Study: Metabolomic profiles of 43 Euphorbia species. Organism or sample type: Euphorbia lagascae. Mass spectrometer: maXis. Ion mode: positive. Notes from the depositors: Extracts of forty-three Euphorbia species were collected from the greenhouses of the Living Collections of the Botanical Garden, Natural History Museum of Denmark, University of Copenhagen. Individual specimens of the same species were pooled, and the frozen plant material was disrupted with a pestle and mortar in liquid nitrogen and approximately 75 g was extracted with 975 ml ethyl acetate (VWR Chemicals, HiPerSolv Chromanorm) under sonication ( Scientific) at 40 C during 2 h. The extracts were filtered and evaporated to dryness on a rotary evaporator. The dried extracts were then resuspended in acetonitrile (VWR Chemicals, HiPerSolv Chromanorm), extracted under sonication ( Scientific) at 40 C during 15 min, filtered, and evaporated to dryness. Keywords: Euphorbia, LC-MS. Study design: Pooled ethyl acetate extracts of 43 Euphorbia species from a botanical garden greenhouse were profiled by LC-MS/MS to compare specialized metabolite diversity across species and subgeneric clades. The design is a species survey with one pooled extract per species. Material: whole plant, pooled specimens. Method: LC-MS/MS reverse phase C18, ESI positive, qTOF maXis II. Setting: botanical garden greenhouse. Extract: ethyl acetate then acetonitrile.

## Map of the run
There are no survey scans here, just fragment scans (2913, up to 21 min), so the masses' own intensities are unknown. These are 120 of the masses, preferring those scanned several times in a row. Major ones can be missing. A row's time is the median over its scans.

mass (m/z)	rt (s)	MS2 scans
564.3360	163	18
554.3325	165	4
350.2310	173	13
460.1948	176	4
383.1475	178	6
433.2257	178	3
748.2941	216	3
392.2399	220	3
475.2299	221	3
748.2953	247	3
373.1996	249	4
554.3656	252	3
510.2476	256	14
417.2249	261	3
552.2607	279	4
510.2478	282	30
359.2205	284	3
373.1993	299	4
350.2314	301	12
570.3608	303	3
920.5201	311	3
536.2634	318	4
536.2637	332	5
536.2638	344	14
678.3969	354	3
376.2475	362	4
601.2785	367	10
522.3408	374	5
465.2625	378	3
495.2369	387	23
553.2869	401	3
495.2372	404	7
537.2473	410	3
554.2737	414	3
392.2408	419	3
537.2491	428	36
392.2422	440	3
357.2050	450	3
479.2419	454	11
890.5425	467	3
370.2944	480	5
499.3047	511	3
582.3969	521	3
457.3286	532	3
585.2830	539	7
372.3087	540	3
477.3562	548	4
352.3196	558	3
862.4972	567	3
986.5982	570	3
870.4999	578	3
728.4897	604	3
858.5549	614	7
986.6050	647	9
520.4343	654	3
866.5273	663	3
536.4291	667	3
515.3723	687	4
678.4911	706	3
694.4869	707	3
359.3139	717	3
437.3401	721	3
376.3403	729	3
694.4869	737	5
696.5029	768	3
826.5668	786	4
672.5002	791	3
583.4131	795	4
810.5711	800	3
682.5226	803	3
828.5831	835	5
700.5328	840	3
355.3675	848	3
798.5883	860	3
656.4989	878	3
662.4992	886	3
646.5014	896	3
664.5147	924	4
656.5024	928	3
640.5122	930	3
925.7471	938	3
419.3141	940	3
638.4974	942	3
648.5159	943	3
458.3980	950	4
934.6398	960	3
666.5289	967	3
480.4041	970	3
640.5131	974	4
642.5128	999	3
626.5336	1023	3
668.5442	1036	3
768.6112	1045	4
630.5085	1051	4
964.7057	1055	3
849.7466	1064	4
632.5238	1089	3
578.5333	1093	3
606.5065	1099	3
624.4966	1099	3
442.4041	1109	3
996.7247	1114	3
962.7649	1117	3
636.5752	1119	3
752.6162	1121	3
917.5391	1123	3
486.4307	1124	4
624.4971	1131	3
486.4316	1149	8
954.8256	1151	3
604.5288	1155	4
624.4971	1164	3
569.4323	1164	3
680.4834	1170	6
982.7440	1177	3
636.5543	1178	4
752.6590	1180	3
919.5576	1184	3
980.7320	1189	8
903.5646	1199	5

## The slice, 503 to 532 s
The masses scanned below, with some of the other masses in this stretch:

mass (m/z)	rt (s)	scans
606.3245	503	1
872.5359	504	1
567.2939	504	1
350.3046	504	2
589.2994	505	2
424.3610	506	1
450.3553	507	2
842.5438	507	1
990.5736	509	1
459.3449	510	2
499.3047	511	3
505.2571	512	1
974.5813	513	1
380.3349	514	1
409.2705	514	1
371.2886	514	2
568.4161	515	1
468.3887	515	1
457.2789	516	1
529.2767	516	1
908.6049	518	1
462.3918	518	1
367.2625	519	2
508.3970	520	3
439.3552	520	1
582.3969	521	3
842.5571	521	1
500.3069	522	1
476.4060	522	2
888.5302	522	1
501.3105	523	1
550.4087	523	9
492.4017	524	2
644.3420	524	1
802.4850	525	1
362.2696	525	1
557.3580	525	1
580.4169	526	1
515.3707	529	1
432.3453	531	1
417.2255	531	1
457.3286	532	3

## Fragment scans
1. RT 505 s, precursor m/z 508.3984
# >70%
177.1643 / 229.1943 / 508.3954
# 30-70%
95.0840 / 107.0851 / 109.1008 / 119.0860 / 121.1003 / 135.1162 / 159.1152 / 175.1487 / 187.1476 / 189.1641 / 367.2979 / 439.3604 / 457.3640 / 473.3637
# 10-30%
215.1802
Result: Ion formula C30H54NO5+; adduct and structure open.

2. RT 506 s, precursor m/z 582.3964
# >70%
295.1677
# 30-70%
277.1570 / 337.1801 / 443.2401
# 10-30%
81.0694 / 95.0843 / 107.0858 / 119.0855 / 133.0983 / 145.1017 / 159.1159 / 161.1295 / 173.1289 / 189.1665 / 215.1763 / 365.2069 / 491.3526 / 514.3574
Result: Small ions: 159.1159 C12H15+, 119.0855 C9H11+, 95.0843 C7H11+, 81.0694 C6H9+. No formula scored well. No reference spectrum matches.

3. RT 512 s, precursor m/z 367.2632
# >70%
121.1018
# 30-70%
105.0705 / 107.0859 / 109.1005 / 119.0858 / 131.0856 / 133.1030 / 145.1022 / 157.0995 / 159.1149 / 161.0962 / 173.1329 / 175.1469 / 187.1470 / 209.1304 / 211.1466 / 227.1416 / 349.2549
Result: Small ions: 159.1149 C12H15+, 157.0995 C12H13+, 109.1005 C8H13+. No formula scored well. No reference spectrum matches.

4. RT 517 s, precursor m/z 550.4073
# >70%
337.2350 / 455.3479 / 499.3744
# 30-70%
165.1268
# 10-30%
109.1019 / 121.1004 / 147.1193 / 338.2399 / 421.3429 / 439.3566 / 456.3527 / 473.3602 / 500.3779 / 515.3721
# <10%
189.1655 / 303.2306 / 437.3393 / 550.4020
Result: C32H56NO6+; most likely C32H52O6 as [M+NH4]+. No structure assigned.
Annotated peaks:
- 165.1268 = C11H17O+
- 303.2306 = C20H31O2+
- 337.2350 = C20H33O4+
- 421.3429 = C30H45O+
- 437.3393 = C30H45O2+
- 455.3479 = C30H47O3+
- 473.3602 = C30H49O4+
- 515.3721 = C32H51O5+
- 550.4020 = precursor

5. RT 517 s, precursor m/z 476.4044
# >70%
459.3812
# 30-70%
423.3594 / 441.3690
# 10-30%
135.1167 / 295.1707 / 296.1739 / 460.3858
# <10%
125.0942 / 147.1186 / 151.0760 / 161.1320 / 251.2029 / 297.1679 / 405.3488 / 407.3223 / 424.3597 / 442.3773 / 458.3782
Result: C30H54NO3+; most likely C30H50O3 as [M+NH4]+. No structure assigned.
Annotated peaks:
- 125.0942 = C8H13O+
- 405.3488 = C30H45+
- 423.3594 = C30H47O+
- 441.3690 = C30H49O2+
- 459.3812 = C30H51O3+

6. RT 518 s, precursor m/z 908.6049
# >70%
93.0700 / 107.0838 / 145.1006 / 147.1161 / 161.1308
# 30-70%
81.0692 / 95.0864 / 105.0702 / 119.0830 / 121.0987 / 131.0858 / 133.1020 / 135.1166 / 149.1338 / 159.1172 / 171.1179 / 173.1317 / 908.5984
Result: Ion formula probably C50H86NO13+.

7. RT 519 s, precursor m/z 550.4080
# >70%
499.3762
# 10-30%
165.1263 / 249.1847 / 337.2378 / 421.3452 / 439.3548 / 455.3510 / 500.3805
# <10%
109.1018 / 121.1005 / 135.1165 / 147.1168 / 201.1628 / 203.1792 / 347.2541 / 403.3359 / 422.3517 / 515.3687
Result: C32H56NO6+; most likely C32H52O6 as [M+NH4]+. No structure assigned.

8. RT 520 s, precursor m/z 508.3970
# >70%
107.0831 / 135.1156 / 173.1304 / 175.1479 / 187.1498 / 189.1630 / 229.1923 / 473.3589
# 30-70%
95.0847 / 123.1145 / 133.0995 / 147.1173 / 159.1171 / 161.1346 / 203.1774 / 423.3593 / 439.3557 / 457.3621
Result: C30H54NO5+; most likely C30H50O5 as [M+NH4]+. No structure assigned.

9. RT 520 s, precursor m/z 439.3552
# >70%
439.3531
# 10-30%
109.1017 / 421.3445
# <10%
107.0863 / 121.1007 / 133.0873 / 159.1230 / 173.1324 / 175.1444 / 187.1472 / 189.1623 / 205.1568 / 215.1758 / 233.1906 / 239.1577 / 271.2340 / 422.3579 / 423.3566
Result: Ion formula C30H47O2+; adduct and structure open.

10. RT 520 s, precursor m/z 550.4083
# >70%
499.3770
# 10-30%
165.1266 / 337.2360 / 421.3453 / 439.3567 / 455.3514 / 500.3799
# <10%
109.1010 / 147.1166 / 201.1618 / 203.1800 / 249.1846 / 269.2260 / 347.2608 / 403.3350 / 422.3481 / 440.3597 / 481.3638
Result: C32H56NO6+; most likely C32H52O6 as [M+NH4]+. No structure assigned.

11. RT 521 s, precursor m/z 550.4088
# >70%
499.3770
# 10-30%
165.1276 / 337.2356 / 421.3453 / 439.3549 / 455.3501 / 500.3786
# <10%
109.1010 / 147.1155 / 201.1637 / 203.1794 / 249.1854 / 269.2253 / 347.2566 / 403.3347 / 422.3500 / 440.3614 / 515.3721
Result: C32H56NO6+; most likely C32H52O6 as [M+NH4]+. No structure assigned.

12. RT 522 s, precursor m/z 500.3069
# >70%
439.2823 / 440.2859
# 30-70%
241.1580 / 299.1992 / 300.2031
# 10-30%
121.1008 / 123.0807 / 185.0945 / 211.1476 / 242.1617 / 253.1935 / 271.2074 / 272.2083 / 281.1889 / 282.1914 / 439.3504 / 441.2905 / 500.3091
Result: C30H43O6+; most likely C30H42O6 as [M+H]+. No structure assigned. What was isolated is the M+1 isotope of that ion.

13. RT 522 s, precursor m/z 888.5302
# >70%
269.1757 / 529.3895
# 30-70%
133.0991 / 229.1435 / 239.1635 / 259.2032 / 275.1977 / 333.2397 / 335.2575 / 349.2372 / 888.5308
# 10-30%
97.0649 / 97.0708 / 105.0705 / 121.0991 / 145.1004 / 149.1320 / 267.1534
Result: Small ions: 145.1004 C11H13+, 97.0649 C6H9O+. No formula scored well. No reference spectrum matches.

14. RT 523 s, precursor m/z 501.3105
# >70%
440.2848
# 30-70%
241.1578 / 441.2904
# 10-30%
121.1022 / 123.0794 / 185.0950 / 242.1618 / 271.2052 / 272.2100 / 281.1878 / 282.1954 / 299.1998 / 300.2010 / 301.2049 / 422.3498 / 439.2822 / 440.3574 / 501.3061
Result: Ion formula probably C30H43O6+. What was isolated is the M+2 isotope of that ion.

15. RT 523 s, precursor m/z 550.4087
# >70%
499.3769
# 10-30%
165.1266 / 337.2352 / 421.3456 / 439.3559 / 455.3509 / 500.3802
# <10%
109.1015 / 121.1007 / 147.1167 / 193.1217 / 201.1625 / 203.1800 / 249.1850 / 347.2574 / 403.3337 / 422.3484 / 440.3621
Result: C32H56NO6+; most likely C32H52O6 as [M+NH4]+. No structure assigned.

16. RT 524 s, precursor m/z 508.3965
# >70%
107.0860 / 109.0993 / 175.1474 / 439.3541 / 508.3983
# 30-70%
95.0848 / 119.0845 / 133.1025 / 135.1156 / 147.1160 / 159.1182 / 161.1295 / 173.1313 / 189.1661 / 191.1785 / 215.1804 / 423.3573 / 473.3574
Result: Ion formula C30H54NO5+; adduct and structure open.
Annotated peaks:
- 95.0848 = C7H11+
- 109.0993 = C8H13+
- 119.0845 = C9H11+
- 173.1313 = C13H17+
- 175.1474 = C13H19+
- 191.1785 = C14H23+
- 473.3574 = C30H49O4+
- 508.3983 = precursor

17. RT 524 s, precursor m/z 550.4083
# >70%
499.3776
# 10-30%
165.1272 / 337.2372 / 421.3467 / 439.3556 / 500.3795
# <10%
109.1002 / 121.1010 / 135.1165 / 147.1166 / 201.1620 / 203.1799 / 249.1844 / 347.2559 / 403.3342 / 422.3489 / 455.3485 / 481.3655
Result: C32H56NO6+; most likely C32H52O6 as [M+NH4]+. No structure assigned.

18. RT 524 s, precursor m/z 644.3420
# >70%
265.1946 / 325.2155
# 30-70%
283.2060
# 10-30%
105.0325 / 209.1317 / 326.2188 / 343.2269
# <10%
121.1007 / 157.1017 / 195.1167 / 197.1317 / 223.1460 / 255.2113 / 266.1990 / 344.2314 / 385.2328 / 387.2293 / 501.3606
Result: C35H50NO10+; most likely C35H46O10 as [M+NH4]+. No structure assigned.
Annotated peaks:
- 105.0325 = C7H5O+
- 197.1317 = C15H17+
- 209.1317 = C16H17+
- 223.1460 = C17H19+
- 325.2155 = C22H29O2+
- 343.2269 = C25H29N+•
- 387.2293 = C27H31O2+

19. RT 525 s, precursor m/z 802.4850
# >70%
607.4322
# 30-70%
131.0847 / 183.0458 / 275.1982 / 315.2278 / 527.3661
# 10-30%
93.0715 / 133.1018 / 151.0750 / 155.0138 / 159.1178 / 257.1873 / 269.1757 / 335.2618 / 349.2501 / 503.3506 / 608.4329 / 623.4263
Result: Small ions: 151.0750 C9H11O2+, 131.0847 C10H11+. No formula scored well. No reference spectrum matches.

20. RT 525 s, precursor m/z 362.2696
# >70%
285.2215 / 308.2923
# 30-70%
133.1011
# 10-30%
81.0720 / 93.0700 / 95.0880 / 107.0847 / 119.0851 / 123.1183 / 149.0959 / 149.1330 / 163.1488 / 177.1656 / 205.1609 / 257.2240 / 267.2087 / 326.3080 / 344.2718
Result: Small ions: 119.0851 C9H11+, 107.0847 C8H11+, 93.0700 C7H9+. No formula scored well. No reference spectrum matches.

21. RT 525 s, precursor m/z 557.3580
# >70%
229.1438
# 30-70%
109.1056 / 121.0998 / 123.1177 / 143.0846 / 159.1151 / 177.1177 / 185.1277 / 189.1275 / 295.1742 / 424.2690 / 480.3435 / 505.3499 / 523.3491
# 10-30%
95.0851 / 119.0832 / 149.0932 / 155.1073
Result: Small ions: 159.1151 C12H15+, 143.0846 C11H11+, 95.0851 C7H11+. No formula scored well. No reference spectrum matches.

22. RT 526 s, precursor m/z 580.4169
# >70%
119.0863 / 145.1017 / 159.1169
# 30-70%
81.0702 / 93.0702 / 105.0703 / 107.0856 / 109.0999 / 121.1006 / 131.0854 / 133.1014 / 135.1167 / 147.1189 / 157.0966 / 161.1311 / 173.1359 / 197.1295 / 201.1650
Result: Ion formula probably C33H58NO7+.

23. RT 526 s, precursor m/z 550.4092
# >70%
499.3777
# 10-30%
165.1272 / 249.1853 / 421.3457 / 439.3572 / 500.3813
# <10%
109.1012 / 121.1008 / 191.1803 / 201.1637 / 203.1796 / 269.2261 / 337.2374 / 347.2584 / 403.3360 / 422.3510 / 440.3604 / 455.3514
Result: Ion formula C32H56NO6+; adduct and structure open. This scan alone may not settle the call.

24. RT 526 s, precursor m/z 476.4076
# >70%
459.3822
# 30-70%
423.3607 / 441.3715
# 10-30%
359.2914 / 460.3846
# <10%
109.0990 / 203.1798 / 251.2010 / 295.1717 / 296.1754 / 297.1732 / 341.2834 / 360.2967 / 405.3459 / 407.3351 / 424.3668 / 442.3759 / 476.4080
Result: C30H54NO3+; most likely C30H50O3 as [M+NH4]+. No structure assigned.
Annotated peaks:
- 359.2914 = C24H39O2+
- 423.3607 = C30H47O+
- 441.3715 = C30H49O2+
- 459.3822 = C30H51O3+
- 476.4080 = precursor

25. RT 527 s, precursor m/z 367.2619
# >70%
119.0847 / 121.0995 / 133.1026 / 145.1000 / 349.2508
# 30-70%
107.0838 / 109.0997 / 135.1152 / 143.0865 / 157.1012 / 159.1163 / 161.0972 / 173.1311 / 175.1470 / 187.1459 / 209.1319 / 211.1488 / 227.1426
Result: Ion formula C25H35O2+; adduct and structure open.
Structure candidates, most likely first:
- CC(C=O)=CC=CC=C(C)C=CC=C(C)C=CC1C(C)=CC(O)CC1(C)C as [M+H]+, p=0.19
- CC(C=O)=CC=CC=C(C)C=CC=C(C)C=CC1(O)C(C)(C)CCCC1(C)O as [M+H-H2O]+, p=0.08
- not listed, p=0.73
Annotated peaks:
- 107.0838 = C8H11+
- 109.0997 = C8H13+
- 119.0847 = C9H11+
- 145.1000 = C11H13+
- 159.1163 = C12H15+
- 173.1311 = C13H17+
- 175.1470 = C13H19+
- 187.1459 = C14H19+
- 209.1319 = C16H17+
- 349.2508 = C25H33O+

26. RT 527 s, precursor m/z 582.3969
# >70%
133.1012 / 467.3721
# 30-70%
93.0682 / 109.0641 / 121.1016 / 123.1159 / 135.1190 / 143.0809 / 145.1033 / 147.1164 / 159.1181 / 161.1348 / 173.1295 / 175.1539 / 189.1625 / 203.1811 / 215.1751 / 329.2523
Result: Ion formula probably C32H56NO8+.

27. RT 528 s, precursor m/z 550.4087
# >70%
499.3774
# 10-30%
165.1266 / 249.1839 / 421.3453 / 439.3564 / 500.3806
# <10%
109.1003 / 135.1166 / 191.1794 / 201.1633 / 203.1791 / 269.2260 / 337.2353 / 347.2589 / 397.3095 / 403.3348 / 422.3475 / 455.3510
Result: C32H56NO6+; most likely C32H52O6 as [M+NH4]+. No structure assigned.

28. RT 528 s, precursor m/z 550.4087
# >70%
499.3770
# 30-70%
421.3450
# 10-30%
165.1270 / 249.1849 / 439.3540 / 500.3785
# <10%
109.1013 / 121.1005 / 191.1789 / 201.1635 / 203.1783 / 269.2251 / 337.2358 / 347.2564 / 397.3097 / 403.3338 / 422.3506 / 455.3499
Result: C32H56NO6+; most likely C32H52O6 as [M+NH4]+. No structure assigned.

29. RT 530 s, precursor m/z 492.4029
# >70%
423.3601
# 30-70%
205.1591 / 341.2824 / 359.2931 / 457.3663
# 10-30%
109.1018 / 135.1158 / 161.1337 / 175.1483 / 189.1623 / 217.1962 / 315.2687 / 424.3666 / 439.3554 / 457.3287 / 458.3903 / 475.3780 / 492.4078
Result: Tentative formulas, best first: C30H54NO4+ 0.92. Top candidate: [M+H]+ of C30H53NO4. If C30H54NO4+: fragments: 457.3663 C30H49O3+, 439.3554 C30H47O2+, 359.2931 C24H39O2+, 189.1623 C14H21+. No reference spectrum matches.

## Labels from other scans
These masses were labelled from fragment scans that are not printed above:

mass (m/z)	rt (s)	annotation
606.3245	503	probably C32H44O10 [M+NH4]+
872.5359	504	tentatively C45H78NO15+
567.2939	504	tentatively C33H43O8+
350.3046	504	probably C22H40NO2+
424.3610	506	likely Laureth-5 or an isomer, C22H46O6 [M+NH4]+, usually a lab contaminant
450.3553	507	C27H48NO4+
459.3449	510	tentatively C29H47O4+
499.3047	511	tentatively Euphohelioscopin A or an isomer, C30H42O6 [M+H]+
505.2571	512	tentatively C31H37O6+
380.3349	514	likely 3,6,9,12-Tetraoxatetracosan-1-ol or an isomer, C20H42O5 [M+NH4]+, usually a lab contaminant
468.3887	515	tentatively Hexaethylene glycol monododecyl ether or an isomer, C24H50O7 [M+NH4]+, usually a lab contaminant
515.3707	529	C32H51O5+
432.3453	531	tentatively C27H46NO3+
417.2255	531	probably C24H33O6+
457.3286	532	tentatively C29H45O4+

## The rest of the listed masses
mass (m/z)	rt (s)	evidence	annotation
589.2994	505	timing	probably [M+H]+ of the molecule that gives 606.3245 (C32H44O10)
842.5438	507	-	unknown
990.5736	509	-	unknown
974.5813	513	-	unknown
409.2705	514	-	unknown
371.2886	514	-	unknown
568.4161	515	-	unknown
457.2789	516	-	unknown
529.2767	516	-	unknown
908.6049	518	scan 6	tentatively C50H86NO13+
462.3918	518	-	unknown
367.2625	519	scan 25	C25H35O2+
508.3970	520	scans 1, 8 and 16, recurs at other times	probably C30H50O5 [M+NH4]+ (perhaps background, or a peak's tail)
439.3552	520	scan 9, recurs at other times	probably C30H47O2+ (perhaps background, or a peak's tail)
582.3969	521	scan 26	tentatively C32H56NO8+
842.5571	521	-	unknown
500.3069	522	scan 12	perhaps an isotope peak of C30H43O6+
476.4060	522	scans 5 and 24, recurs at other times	probably C30H50O3 [M+NH4]+ (perhaps background, or a peak's tail)
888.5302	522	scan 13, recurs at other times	unknown (perhaps background, or a peak's tail)
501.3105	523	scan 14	perhaps an isotope peak of C30H43O6+
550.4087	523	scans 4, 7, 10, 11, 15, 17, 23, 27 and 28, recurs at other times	probably C32H52O6 [M+NH4]+ (perhaps background, or a peak's tail)
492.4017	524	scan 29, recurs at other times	unknown (perhaps background, or a peak's tail)
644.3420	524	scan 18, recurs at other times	probably C35H46O10 [M+NH4]+ (perhaps background, or a peak's tail)
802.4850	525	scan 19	unknown
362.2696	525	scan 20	unknown
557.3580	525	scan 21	unknown
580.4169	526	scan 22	tentatively C33H58NO7+

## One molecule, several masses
- At 503 s, 2 masses probably come from one molecule, C32H44O10: 606.3245 [M+NH4]+ and 589.2994 [M+H]+.